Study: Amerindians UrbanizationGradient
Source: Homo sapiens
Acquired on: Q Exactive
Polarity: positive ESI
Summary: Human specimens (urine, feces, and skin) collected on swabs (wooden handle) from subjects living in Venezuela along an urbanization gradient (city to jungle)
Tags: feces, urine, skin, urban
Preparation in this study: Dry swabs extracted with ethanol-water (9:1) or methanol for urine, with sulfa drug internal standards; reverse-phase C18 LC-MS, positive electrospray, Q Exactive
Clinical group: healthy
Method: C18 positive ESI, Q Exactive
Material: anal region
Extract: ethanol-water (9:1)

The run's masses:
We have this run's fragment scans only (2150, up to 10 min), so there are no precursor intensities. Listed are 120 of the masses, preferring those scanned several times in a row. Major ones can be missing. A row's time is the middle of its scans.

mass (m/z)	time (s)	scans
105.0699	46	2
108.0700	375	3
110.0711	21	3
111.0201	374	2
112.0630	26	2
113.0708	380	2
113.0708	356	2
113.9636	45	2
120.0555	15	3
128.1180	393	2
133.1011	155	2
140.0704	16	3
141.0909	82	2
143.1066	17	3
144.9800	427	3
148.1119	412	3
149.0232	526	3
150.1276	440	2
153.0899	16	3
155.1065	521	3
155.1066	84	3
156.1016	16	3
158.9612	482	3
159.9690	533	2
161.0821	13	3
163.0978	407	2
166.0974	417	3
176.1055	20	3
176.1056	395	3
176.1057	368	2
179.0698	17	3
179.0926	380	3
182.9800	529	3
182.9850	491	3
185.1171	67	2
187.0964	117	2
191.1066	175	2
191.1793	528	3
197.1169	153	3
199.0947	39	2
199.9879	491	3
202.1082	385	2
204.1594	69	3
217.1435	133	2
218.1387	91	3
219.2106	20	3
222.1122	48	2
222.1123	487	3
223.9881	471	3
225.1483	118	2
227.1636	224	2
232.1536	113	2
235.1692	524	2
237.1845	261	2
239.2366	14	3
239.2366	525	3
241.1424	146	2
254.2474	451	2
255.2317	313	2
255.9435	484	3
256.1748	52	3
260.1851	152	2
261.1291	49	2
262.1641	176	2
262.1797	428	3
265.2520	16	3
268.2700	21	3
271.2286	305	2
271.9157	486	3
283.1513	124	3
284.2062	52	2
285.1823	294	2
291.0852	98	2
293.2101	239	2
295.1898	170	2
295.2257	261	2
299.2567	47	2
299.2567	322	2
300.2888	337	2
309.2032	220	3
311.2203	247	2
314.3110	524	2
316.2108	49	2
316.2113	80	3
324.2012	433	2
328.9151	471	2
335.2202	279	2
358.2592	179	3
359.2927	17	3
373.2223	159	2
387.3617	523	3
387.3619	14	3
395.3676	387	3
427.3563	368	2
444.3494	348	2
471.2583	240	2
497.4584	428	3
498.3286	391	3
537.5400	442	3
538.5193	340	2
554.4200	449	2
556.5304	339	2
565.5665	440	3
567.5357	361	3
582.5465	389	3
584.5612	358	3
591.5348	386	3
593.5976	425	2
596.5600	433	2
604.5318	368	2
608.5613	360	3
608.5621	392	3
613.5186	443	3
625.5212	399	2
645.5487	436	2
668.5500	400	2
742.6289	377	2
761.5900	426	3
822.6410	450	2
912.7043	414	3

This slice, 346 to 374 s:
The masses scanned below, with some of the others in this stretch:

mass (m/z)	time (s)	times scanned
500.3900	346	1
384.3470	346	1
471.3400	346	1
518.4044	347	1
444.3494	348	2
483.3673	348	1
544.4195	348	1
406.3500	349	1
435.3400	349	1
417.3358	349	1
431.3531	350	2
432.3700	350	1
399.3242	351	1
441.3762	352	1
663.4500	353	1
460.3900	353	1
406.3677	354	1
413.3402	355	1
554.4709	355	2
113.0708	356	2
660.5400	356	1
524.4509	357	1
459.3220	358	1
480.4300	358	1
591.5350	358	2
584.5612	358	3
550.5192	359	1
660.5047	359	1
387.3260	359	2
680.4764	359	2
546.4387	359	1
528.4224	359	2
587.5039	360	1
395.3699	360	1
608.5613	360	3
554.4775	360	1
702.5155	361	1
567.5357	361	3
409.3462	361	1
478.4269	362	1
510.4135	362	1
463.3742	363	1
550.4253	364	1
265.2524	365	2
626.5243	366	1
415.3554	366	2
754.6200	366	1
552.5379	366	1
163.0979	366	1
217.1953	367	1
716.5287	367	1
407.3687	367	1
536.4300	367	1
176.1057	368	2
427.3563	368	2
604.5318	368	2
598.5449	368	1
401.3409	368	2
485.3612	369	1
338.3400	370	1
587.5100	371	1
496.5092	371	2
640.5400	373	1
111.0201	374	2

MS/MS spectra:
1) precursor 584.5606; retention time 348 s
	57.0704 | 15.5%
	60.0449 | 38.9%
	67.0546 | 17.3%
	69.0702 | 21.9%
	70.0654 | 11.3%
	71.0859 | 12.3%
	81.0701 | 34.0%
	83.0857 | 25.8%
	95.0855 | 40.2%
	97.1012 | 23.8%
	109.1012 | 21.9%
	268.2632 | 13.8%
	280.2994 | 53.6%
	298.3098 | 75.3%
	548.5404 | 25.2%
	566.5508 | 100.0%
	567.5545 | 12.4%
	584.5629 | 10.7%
Ion C36H74NO4+, likely [M+H]+ of C36H73NO4; structure open. Estimated probability 0.98. Class: Sphingolipids.
Peaks: 57.0704: C4H9+; 60.0449: C2H6NO+; 67.0546: C5H7+; 69.0702: C5H9+; 70.0654: C4H8N+; 71.0859: C5H11+; 81.0701: C6H9+; 83.0857: C6H11+; 95.0855: C7H11+; 97.1012: C7H13+; 109.1012: C8H13+; 268.2632: C17H34NO+; 280.2994: C19H38N+; 298.3098: C19H40NO+; 548.5404: C36H70NO2+; 566.5508: C36H72NO3+; 584.5629: precursor

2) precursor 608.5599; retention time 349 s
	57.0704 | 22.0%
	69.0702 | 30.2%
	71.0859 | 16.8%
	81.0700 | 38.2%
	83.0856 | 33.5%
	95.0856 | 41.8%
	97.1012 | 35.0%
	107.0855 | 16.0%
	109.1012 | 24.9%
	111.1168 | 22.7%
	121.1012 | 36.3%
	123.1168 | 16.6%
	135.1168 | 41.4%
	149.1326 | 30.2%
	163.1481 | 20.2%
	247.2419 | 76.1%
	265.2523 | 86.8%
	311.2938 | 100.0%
Ion C38H74NO4+, likely [M+NH4]+ of C38H70O4; structure open. Estimated probability 0.99.
Ranked candidates for C38H70O4 [M+NH4]+: Polyoxyethylene dioleate, CCCCCCCCC=CCCCCCCCC(=O)OCCOC(=O)CCCCCCCC=CCCCCCCCC: 0.21; 1-[(Z)-octadec-9-enoyl]oxyethyl (Z)-octadec-9-enoate, CCCCCCCCC=CCCCCCCCC(=O)OC(C)OC(=O)CCCCCCCC=CCCCCCCCC: 0.17; something else: 0.62
Peaks: 57.0704: C4H9+; 69.0702: C5H9+; 71.0859: C5H11+; 81.0700: C6H9+; 83.0856: C6H11+; 95.0856: C7H11+; 97.1012: C7H13+; 107.0855: C8H11+; 109.1012: C8H13+; 111.1168: C8H15+; 123.1168: C9H15+; 135.1168: C10H15+; 149.1326: C11H17+; 163.1481: C12H19+; 247.2419: C18H31+; 265.2523: C18H33O+; 311.2938: C20H39O2+

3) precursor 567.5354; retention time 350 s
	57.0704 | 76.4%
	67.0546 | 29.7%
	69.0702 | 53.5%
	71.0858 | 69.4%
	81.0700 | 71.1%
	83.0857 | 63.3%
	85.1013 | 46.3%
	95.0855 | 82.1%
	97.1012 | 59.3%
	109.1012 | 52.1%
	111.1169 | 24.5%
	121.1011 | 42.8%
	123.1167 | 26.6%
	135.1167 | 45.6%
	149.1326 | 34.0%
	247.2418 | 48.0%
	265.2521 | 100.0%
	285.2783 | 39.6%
The ion is C36H71O4+. Estimated probability 0.95.
Peaks: 57.0704: C4H9+; 67.0546: C5H7+; 69.0702: C5H9+; 71.0858: C5H11+; 81.0700: C6H9+; 83.0857: C6H11+; 85.1013: C6H13+; 95.0855: C7H11+; 97.1012: C7H13+; 109.1012: C8H13+; 111.1169: C8H15+; 123.1167: C9H15+; 135.1167: C10H15+; 149.1326: C11H17+; 247.2418: C18H31+; 265.2521: C18H33O+; 285.2783: C18H37O2+

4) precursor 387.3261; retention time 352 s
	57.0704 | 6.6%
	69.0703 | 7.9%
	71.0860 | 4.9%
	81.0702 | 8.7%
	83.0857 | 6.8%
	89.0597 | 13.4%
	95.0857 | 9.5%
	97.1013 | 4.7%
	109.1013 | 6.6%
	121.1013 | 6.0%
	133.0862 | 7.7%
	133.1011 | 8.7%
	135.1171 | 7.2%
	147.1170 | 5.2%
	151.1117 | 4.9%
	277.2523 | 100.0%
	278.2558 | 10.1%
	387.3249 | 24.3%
Formula candidates: C26H43O2+, score 0.90. If C26H43O2+: peaks explained: 277.2523 C19H33O+, 151.1117 C10H15O+, 147.1170 C11H15+, 135.1171 C10H15+, 109.1013 C8H13+, 97.1013 C7H13+, 95.0857 C7H11+, 83.0857 C6H11+, 81.0702 C6H9+, 71.0860 C5H11+, 69.0703 C5H9+, 57.0704 C4H9+.

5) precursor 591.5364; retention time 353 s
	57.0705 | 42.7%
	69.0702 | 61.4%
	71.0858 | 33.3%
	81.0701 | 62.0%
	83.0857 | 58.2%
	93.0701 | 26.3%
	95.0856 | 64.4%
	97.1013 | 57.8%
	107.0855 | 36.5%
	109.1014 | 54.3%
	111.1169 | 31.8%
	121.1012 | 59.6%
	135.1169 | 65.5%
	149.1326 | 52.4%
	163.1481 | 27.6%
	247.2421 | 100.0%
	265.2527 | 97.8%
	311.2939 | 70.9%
Elutes with scan 2, and the two masses fit one molecule, C38H70O4, as [M+NH4]+ there and [M+H]+ here. So this ion is probably C38H71O4+.
Peaks: 57.0705: C4H9+; 69.0702: C5H9+; 71.0858: C5H11+; 81.0701: C6H9+; 83.0857: C6H11+; 93.0701: C7H9+; 95.0856: C7H11+; 97.1013: C7H13+; 107.0855: C8H11+; 109.1014: C8H13+; 111.1169: C8H15+; 135.1169: C10H15+; 149.1326: C11H17+; 163.1481: C12H19+; 247.2421: C18H31+; 265.2527: C18H33O+

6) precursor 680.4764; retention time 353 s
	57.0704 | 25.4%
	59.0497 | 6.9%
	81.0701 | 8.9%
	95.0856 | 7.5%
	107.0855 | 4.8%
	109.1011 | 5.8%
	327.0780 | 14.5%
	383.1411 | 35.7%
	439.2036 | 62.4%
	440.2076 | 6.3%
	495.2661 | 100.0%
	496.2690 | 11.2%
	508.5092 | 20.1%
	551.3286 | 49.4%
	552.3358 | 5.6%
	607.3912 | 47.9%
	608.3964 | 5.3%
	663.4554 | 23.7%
Likely Tris(2,4-di-tert-butylphenyl)phosphate, CC(C)(C)c1ccc(OP(=O)(Oc2ccc(C(C)(C)C)cc2C(C)(C)C)Oc2ccc(C(C)(C)C)cc2C(C)(C)C)c(C(C)(C)C)c1 (C42H63O4P, [M+NH4]+). Estimated probability 0.83. Class: Organic phosphoric acids and derivatives.
Ranked candidates for C42H63O4P [M+NH4]+: Tris(2,4-di-tert-butylphenyl)phosphate, CC(C)(C)c1ccc(OP(=O)(Oc2ccc(C(C)(C)C)cc2C(C)(C)C)Oc2ccc(C(C)(C)C)cc2C(C)(C)C)c(C(C)(C)C)c1: 0.83; something else: 0.17
Peaks: 57.0704: C4H9+; 59.0497: C3H7O+; 81.0701: C6H9+; 95.0856: C7H11+; 107.0855: C8H11+; 109.1011: C8H13+; 327.0780: C18H16O4P+; 383.1411: C22H24O4P+; 439.2036: C26H32O4P+; 495.2661: C30H40O4P+; 551.3286: C34H48O4P+; 607.3912: C38H56O4P+; 663.4554: C42H64O4P+

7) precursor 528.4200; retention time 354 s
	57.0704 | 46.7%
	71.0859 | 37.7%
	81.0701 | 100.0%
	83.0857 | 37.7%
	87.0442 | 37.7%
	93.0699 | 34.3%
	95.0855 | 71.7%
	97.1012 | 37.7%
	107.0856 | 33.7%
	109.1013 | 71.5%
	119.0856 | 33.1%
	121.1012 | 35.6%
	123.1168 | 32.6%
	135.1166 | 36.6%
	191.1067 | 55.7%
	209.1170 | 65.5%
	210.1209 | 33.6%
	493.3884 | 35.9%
Small ions: 135.1166 C10H15+, 123.1168 C9H15+, 119.0856 C9H11+, 109.1013 C8H13+, 107.0856 C8H11+, 97.1012 C7H13+, 95.0855 C7H11+, 93.0699 C7H9+, 87.0442 C4H7O2+, 83.0857 C6H11+, 81.0701 C6H9+, 71.0859 C5H11+, 57.0704 C4H9+.

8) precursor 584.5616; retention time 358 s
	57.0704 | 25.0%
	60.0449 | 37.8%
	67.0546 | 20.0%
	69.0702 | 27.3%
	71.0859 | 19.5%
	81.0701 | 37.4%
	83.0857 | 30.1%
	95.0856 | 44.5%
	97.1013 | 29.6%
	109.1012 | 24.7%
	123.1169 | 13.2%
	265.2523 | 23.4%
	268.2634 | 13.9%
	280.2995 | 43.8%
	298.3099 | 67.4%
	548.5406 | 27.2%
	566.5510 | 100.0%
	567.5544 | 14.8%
Ion C36H74NO4+, likely [M+H]+ of C36H73NO4; structure open. Estimated probability 0.96. Class: Sphingolipids.
Peaks: 57.0704: C4H9+; 60.0449: C2H6NO+; 67.0546: C5H7+; 69.0702: C5H9+; 71.0859: C5H11+; 81.0701: C6H9+; 83.0857: C6H11+; 95.0856: C7H11+; 97.1013: C7H13+; 109.1012: C8H13+; 123.1169: C9H15+; 265.2523: C18H33O+; 268.2634: C17H34NO+; 280.2995: C19H38N+; 298.3099: C19H40NO+; 548.5406: C36H70NO2+; 566.5510: C36H72NO3+

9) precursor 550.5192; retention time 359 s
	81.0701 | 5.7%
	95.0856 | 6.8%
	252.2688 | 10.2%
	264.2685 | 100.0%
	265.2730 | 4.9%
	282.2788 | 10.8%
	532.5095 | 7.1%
[M+H]+ of Cer 18:1;O2/17:1, C35H67NO3 (rule-based lipid annotation). Double-bond positions are not determined.
Peaks: 81.0701: C6H9+; 95.0856: C7H11+; 252.2688: C17H34N+; 264.2685: C18H34N+; 282.2788: C18H36NO+; 532.5095: C35H66NO2+

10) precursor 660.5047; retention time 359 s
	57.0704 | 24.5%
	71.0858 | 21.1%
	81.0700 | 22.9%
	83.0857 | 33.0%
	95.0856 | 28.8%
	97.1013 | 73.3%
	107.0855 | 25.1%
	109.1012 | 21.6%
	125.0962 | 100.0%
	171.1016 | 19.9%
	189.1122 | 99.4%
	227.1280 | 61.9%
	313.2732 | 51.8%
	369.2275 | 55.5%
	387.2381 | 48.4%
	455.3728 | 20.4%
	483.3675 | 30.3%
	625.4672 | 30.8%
Best ion formula, uncertain: C36H70NO9+.
Peaks: 57.0704: C4H9+; 71.0858: C5H11+; 81.0700: C6H9+; 83.0857: C6H11+; 95.0856: C7H11+; 97.1013: C7H13+; 107.0855: C8H11+; 109.1012: C8H13+; 125.0962: C8H13O+; 171.1016: C9H15O3+; 189.1122: C9H17O4+; 227.1280: C12H19O4+; 313.2732: C19H37O3+; 387.2381: C20H35O7+; 455.3728: C27H51O5+; 483.3675: C28H51O6+; 625.4672: C36H65O8+

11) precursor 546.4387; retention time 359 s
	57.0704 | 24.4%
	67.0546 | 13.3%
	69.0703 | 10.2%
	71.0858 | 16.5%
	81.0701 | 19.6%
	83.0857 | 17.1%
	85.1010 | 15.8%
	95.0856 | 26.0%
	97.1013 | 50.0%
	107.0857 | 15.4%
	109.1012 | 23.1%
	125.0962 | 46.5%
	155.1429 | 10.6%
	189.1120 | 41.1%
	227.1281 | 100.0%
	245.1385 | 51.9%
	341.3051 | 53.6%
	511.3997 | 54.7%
Ion C30H60NO7+, likely [M+NH4]+ of C30H56O7; structure open. Estimated probability 0.99. Class: Glycerolipids.
Peaks: 57.0704: C4H9+; 67.0546: C5H7+; 69.0703: C5H9+; 71.0858: C5H11+; 81.0701: C6H9+; 83.0857: C6H11+; 85.1010: C6H13+; 95.0856: C7H11+; 97.1013: C7H13+; 107.0857: C8H11+; 109.1012: C8H13+; 125.0962: C8H13O+; 155.1429: C10H19O+; 189.1120: C9H17O4+; 227.1281: C12H19O4+; 245.1385: C12H21O5+; 341.3051: C21H41O3+; 511.3997: C30H55O6+

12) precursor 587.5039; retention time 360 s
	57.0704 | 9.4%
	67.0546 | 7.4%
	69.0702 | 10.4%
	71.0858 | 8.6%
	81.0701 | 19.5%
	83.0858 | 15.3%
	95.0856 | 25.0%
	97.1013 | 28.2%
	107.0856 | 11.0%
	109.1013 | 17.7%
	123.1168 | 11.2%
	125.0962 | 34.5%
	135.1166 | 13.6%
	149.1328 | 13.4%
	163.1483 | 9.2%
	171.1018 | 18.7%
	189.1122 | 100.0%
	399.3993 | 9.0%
Best ion formula, uncertain: C38H67O4+. Estimated probability 0.78.
Peaks: 57.0704: C4H9+; 67.0546: C5H7+; 69.0702: C5H9+; 71.0858: C5H11+; 81.0701: C6H9+; 83.0858: C6H11+; 95.0856: C7H11+; 97.1013: C7H13+; 107.0856: C8H11+; 109.1013: C8H13+; 123.1168: C9H15+; 125.0962: C8H13O+; 135.1166: C10H15+; 149.1328: C11H17+; 163.1483: C12H19+; 171.1018: C9H15O3+; 189.1122: C9H17O4+; 399.3993: C29H51+

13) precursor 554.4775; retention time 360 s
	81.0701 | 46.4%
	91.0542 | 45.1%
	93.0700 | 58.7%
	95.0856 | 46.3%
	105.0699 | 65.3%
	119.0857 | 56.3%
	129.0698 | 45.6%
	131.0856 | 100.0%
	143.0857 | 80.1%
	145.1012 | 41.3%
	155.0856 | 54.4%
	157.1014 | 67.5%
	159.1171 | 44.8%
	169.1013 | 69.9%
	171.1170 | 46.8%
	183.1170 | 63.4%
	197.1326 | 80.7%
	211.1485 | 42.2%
Best ion formula, uncertain: C33H64NO5+. The call may need more than this one scan. Estimated probability 0.63.
Ranked candidates for C33H63NO5 [M+H]+: CC(C)CCCCCCCCCCCC(=O)OC(CCCCCCCCCCC(C)C)CC(=O)NCC(=O)O: 0.09; Topostin B-553, CCCCCCCCCCCCCC(CC(=O)NCC(=O)O)OC(=O)CCCCCCCCCCCC(C)C: 0.07; something else: 0.84
Peaks: 81.0701: C6H9+; 91.0542: C7H7+; 93.0700: C7H9+; 95.0856: C7H11+; 105.0699: C8H9+; 119.0857: C9H11+; 129.0698: C10H9+; 131.0856: C10H11+; 143.0857: C11H11+; 145.1012: C11H13+; 155.0856: C12H11+; 157.1014: C12H13+; 159.1171: C12H15+; 169.1013: C13H13+; 171.1170: C13H15+; 183.1170: C14H15+; 197.1326: C15H17+; 211.1485: C16H19+

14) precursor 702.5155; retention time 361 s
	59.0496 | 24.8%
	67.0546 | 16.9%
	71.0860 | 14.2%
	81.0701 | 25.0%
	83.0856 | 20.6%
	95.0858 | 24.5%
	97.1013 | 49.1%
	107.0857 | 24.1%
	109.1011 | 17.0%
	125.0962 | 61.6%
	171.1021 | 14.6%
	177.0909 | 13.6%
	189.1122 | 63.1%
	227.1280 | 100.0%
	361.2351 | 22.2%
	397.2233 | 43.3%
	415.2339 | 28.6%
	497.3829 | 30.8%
Best ion formula, uncertain: C38H72NO10+.
Peaks: 59.0496: C3H7O+; 67.0546: C5H7+; 71.0860: C5H11+; 81.0701: C6H9+; 83.0856: C6H11+; 95.0858: C7H11+; 97.1013: C7H13+; 107.0857: C8H11+; 109.1011: C8H13+; 125.0962: C8H13O+; 171.1021: C9H15O3+; 177.0909: C11H13O2+; 189.1122: C9H17O4+; 227.1280: C12H19O4+; 361.2351: C22H33O4+; 415.2339: C21H35O8+; 497.3829: C29H53O6+

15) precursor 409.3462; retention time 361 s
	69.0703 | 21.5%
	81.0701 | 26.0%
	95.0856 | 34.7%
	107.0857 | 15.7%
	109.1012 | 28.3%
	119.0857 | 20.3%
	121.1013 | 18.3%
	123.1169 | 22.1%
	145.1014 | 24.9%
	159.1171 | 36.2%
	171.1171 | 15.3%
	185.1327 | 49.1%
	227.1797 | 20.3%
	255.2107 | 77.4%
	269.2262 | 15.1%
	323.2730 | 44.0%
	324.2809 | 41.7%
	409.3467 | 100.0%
Best ion formula, uncertain: C29H45O+. Estimated probability 0.77.
Peaks: 69.0703: C5H9+; 81.0701: C6H9+; 95.0856: C7H11+; 107.0857: C8H11+; 109.1012: C8H13+; 119.0857: C9H11+; 123.1169: C9H15+; 145.1014: C11H13+; 159.1171: C12H15+; 171.1171: C13H15+; 185.1327: C14H17+; 227.1797: C17H23+; 255.2107: C19H27+; 269.2262: C20H29+; 323.2730: C24H35+; 324.2809: C24H36+•; 409.3467: precursor

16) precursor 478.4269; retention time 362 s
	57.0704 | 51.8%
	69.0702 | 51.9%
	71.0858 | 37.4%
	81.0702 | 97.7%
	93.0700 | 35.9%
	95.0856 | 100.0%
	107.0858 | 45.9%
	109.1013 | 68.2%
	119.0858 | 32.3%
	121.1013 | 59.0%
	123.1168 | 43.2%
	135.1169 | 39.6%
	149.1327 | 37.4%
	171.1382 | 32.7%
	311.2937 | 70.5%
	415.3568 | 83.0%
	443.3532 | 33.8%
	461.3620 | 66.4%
Small ions: 149.1327 C11H17+, 135.1169 C10H15+, 123.1168 C9H15+, 119.0858 C9H11+, 109.1013 C8H13+, 107.0858 C8H11+, 95.0856 C7H11+, 93.0700 C7H9+, 81.0702 C6H9+, 71.0858 C5H11+, 69.0702 C5H9+, 57.0704 C4H9+. Formula candidates: C30H56NO3+, score 0.35.

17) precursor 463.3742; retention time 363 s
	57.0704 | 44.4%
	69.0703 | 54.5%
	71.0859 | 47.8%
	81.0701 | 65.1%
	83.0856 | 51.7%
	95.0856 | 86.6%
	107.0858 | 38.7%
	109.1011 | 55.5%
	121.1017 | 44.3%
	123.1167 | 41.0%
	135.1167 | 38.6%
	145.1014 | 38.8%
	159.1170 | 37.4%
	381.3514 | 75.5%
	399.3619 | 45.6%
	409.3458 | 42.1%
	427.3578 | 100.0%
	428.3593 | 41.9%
Ion C29H51O4+, likely [M+H]+ of C29H50O4; structure open. Estimated probability 0.97.
Ranked candidates for C29H50O4 [M+H]+: CCC(CCC(C)C1CCC2C3COC(=O)C4CC(O)C(O)CC4(C)C3CCC12C)C(C)C: 0.06; CC(C)C(C)C(C)CC(C)(O)C1=CCC2C3CC(O)C4(O)CC(O)CCC4(C)C3CCC12C: 0.04; something else: 0.90
Peaks: 57.0704: C4H9+; 69.0703: C5H9+; 71.0859: C5H11+; 81.0701: C6H9+; 83.0856: C6H11+; 95.0856: C7H11+; 107.0858: C8H11+; 109.1011: C8H13+; 123.1167: C9H15+; 135.1167: C10H15+; 145.1014: C11H13+; 159.1170: C12H15+; 381.3514: C28H45+; 399.3619: C28H47O+; 409.3458: C29H45O+; 427.3578: C29H47O2+

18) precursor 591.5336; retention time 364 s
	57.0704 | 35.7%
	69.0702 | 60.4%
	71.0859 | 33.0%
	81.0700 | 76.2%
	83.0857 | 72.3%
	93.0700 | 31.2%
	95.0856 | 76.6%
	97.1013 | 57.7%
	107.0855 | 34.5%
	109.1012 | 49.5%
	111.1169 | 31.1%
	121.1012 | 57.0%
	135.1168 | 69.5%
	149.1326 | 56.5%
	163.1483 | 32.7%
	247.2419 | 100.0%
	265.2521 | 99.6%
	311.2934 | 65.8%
This mass peaks at the same time as that of scan 2, and together they fit one molecule, C38H70O4, as [M+NH4]+ there and [M+H]+ here. So this ion is probably C38H71O4+.
Peaks: 57.0704: C4H9+; 69.0702: C5H9+; 71.0859: C5H11+; 81.0700: C6H9+; 83.0857: C6H11+; 93.0700: C7H9+; 95.0856: C7H11+; 97.1013: C7H13+; 107.0855: C8H11+; 109.1012: C8H13+; 111.1169: C8H15+; 135.1168: C10H15+; 149.1326: C11H17+; 163.1483: C12H19+; 247.2419: C18H31+; 265.2521: C18H33O+; 311.2934: C20H39O2+

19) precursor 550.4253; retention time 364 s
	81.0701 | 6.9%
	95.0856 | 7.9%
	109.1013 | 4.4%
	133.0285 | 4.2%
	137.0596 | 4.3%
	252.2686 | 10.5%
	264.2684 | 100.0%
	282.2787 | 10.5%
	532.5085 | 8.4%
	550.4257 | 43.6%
Ion C36H56NO3+, likely [M+H]+ of C36H55NO3; structure open. Estimated probability 0.94. Class: Steroids and steroid derivatives.
Peaks: 81.0701: C6H9+; 95.0856: C7H11+; 109.1013: C8H13+; 133.0285: C8H5O2+; 137.0596: C8H9O2+; 252.2686: C17H34N+; 264.2684: C18H34N+; 282.2787: C18H36NO+; 550.4257: precursor

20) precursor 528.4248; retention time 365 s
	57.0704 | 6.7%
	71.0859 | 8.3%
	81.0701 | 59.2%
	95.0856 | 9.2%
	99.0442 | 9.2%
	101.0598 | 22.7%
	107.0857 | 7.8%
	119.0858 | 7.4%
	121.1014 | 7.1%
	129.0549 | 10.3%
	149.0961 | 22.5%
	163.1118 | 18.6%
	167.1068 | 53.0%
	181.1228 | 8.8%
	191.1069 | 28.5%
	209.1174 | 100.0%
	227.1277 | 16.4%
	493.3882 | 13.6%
Ion C30H58NO6+, likely [M+NH4]+ of C30H54O6; structure open. Estimated probability 0.96.
Peaks: 57.0704: C4H9+; 71.0859: C5H11+; 81.0701: C6H9+; 95.0856: C7H11+; 99.0442: C5H7O2+; 101.0598: C5H9O2+; 107.0857: C8H11+; 119.0858: C9H11+; 129.0549: C6H9O3+; 149.0961: C10H13O+; 163.1118: C11H15O+; 167.1068: C10H15O2+; 181.1228: C11H17O2+; 191.1069: C12H15O2+; 209.1174: C12H17O3+; 227.1277: C12H19O4+; 493.3882: C30H53O5+

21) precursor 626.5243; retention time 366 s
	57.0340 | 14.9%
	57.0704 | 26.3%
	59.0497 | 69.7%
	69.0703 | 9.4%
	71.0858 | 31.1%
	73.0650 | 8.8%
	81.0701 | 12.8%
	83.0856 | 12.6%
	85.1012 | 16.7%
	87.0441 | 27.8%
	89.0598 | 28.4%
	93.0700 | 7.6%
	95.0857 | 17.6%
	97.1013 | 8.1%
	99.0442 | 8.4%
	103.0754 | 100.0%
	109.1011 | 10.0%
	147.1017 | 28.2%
Small ions: 109.1011 C8H13+, 97.1013 C7H13+, 95.0857 C7H11+, 93.0700 C7H9+, 89.0598 C4H9O2+, 87.0441 C4H7O2+, 85.1012 C6H13+, 83.0856 C6H11+, 81.0701 C6H9+, 71.0858 C5H11+, 69.0703 C5H9+, 59.0497 C3H7O+, 57.0704 C4H9+, 57.0340 C3H5O+. Formula candidates: C37H73NO4P+, score 0.08.

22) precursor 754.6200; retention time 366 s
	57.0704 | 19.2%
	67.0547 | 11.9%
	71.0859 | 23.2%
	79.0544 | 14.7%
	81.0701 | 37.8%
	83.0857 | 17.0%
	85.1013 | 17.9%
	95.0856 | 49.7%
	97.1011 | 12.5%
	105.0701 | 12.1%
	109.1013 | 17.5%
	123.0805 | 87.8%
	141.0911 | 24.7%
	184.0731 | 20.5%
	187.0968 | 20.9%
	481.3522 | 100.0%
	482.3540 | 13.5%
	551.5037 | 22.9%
Small ions: 109.1013 C8H13+, 105.0701 C8H9+, 97.1011 C7H13+, 95.0856 C7H11+, 85.1013 C6H13+, 83.0857 C6H11+, 81.0701 C6H9+, 79.0544 C6H7+, 71.0859 C5H11+, 67.0547 C5H7+, 57.0704 C4H9+. Formula candidates: C44H84NO8+, score 0.48.

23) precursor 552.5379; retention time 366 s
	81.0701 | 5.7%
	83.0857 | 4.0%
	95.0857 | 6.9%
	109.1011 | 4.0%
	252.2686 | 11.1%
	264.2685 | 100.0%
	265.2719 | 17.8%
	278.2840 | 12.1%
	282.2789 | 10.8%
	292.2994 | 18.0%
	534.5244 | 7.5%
Ion C35H70NO3+, likely [M+H]+ of C35H69NO3; structure open. Estimated probability 0.94. Class: Sphingolipids.
Peaks: 81.0701: C6H9+; 83.0857: C6H11+; 95.0857: C7H11+; 109.1011: C8H13+; 252.2686: C17H34N+; 264.2685: C18H34N+; 278.2840: C19H36N+; 282.2789: C18H36NO+; 292.2994: C20H38N+; 534.5244: C35H68NO2+

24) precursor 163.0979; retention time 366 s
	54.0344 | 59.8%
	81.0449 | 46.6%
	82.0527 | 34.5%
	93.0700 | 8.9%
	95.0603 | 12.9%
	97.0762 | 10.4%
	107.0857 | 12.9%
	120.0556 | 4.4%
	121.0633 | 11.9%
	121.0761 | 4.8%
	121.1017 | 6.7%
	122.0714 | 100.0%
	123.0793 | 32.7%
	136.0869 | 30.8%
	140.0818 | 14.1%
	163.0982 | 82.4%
The ion is C8H11N4+. Estimated probability 1.00.
Peaks: 54.0344: C3H4N+; 81.0449: C4H5N2+; 95.0603: C5H7N2+; 97.0762: C5H9N2+; 120.0556: C6H6N3+; 121.0633: C6H7N3+•; 121.0761: C7H9N2+; 122.0714: C6H8N3+; 123.0793: C6H9N3+•; 136.0869: C7H10N3+; 163.0982: precursor

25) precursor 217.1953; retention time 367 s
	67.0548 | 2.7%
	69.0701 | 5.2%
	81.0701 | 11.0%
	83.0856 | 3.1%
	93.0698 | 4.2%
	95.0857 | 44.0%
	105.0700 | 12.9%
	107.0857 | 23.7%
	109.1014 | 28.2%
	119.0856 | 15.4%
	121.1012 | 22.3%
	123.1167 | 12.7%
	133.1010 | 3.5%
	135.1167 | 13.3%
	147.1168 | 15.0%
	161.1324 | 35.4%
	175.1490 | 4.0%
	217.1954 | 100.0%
The ion is C16H25+. Estimated probability 1.00.
Peaks: 67.0548: C5H7+; 69.0701: C5H9+; 81.0701: C6H9+; 83.0856: C6H11+; 93.0698: C7H9+; 95.0857: C7H11+; 105.0700: C8H9+; 107.0857: C8H11+; 109.1014: C8H13+; 119.0856: C9H11+; 123.1167: C9H15+; 135.1167: C10H15+; 147.1168: C11H15+; 161.1324: C12H17+; 175.1490: C13H19+; 217.1954: precursor

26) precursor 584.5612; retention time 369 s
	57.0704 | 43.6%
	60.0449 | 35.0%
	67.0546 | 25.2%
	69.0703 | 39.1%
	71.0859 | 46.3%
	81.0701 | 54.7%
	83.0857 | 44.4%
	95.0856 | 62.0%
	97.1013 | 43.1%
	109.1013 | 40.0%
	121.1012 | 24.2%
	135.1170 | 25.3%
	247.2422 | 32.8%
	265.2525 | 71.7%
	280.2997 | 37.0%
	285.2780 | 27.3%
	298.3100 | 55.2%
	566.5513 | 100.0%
Ion C36H74NO4+, likely [M+H]+ of C36H73NO4; structure open. Estimated probability 0.90. Class: Sphingolipids.
Peaks: 57.0704: C4H9+; 60.0449: C2H6NO+; 67.0546: C5H7+; 69.0703: C5H9+; 71.0859: C5H11+; 81.0701: C6H9+; 83.0857: C6H11+; 95.0856: C7H11+; 97.1013: C7H13+; 109.1013: C8H13+; 135.1170: C10H15+; 247.2422: C18H31+; 265.2525: C18H33O+; 280.2997: C19H38N+; 285.2780: C18H37O2+; 298.3100: C19H40NO+; 566.5513: C36H72NO3+

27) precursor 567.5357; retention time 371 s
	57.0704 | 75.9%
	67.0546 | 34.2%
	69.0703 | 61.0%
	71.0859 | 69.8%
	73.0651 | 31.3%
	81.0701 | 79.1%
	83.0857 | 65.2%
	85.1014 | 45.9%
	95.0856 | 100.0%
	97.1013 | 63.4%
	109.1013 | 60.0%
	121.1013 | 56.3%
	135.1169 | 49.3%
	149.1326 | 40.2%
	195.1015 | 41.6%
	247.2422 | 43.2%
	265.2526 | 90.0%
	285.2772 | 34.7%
The ion is C36H71O4+. Estimated probability 0.95.
Peaks: 57.0704: C4H9+; 67.0546: C5H7+; 69.0703: C5H9+; 71.0859: C5H11+; 73.0651: C4H9O+; 81.0701: C6H9+; 83.0857: C6H11+; 85.1014: C6H13+; 95.0856: C7H11+; 97.1013: C7H13+; 109.1013: C8H13+; 135.1169: C10H15+; 149.1326: C11H17+; 247.2422: C18H31+; 265.2526: C18H33O+; 285.2772: C18H37O2+

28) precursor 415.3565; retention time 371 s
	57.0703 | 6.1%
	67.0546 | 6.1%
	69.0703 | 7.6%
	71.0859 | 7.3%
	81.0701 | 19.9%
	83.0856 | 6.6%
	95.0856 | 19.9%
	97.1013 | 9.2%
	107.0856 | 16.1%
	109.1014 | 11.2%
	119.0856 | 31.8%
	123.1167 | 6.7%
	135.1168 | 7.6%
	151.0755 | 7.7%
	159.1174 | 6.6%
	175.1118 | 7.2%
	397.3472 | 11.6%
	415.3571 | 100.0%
The ion is C28H47O2+. Estimated probability 1.00. Class: Steroids and steroid derivatives.
Peaks: 57.0703: C4H9+; 67.0546: C5H7+; 69.0703: C5H9+; 71.0859: C5H11+; 81.0701: C6H9+; 83.0856: C6H11+; 95.0856: C7H11+; 97.1013: C7H13+; 107.0856: C8H11+; 109.1014: C8H13+; 119.0856: C9H11+; 123.1167: C9H15+; 135.1168: C10H15+; 151.0755: C9H11O2+; 159.1174: C12H15+; 175.1118: C12H15O+; 397.3472: C28H45O+; 415.3571: precursor

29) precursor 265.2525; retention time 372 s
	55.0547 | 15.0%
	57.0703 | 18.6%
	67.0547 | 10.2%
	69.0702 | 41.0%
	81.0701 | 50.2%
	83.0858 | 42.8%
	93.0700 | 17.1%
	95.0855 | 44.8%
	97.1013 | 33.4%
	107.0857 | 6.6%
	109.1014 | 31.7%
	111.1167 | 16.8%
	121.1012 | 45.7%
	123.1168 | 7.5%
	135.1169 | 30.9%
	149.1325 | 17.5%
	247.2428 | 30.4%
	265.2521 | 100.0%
The ion is C18H33O+. Estimated probability 1.00. Class: Fatty Acyls. May be an in-source fragment.
Peaks: 55.0547: C4H7+; 57.0703: C4H9+; 67.0547: C5H7+; 69.0702: C5H9+; 81.0701: C6H9+; 83.0858: C6H11+; 93.0700: C7H9+; 95.0855: C7H11+; 97.1013: C7H13+; 107.0857: C8H11+; 109.1014: C8H13+; 111.1167: C8H15+; 123.1168: C9H15+; 135.1169: C10H15+; 149.1325: C11H17+; 247.2428: C18H31+; 265.2521: precursor

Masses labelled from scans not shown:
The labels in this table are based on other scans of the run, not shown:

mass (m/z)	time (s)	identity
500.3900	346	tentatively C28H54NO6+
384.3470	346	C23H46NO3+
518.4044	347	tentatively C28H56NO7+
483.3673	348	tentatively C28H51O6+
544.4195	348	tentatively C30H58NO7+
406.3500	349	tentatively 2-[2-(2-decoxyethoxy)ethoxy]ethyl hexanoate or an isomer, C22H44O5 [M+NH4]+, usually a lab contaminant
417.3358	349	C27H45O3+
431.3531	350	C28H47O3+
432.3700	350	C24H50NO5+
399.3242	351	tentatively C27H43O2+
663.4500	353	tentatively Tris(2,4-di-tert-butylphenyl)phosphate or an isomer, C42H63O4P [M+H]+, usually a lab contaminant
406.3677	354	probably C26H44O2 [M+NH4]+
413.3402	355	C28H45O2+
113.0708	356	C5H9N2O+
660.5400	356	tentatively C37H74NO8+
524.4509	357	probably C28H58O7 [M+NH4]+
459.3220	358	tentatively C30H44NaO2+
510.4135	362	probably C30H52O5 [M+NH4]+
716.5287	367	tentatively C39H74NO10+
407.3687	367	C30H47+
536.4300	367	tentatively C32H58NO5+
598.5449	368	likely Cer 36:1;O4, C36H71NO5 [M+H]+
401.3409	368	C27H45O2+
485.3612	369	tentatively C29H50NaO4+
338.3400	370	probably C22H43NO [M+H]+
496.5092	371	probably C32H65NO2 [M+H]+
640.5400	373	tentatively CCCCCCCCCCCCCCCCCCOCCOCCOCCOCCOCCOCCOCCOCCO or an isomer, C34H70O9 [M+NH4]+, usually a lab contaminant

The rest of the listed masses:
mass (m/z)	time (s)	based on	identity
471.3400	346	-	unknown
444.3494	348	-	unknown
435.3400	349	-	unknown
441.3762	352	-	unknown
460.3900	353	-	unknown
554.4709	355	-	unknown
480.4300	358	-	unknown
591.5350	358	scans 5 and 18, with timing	probably [M+H]+ of the molecule that gives 608.5613 (C38H70O4)
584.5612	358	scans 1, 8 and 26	probably C36H73NO4 [M+H]+
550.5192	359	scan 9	Cer 18:1;O2/17:1, C35H67NO3 [M+H]+
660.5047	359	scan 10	tentatively C36H70NO9+
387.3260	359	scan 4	unknown
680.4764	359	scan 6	likely Tris(2,4-di-tert-butylphenyl)phosphate, C42H63O4P [M+NH4]+, usually a lab contaminant
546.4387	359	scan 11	probably C30H56O7 [M+NH4]+
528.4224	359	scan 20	probably C30H54O6 [M+NH4]+
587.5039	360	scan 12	tentatively C38H67O4+
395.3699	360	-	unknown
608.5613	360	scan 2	probably C38H70O4 [M+NH4]+
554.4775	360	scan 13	tentatively C33H64NO5+
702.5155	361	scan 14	tentatively C38H72NO10+
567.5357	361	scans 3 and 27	C36H71O4+
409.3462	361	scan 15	tentatively C29H45O+
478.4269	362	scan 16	unknown
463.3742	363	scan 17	probably C29H50O4 [M+H]+
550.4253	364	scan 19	probably C36H55NO3 [M+H]+
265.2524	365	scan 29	C18H33O+
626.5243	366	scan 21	unknown
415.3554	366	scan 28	C28H47O2+
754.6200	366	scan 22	unknown
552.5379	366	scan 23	probably C35H69NO3 [M+H]+
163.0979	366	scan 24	C8H11N4+
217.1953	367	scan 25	C16H25+
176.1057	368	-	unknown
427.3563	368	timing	probably [M+H-2H2O]+ of the molecule that gives 463.3742 (C29H50O4)
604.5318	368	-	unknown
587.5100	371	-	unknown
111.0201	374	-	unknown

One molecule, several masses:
- At 360 s, 2 masses probably come from one molecule, C38H70O4: 608.5613 [M+NH4]+ and 591.5350 [M+H]+.
- At 363 s, 2 masses probably come from one molecule, C29H50O4: 463.3742 [M+H]+ and 427.3563 [M+H-2H2O]+.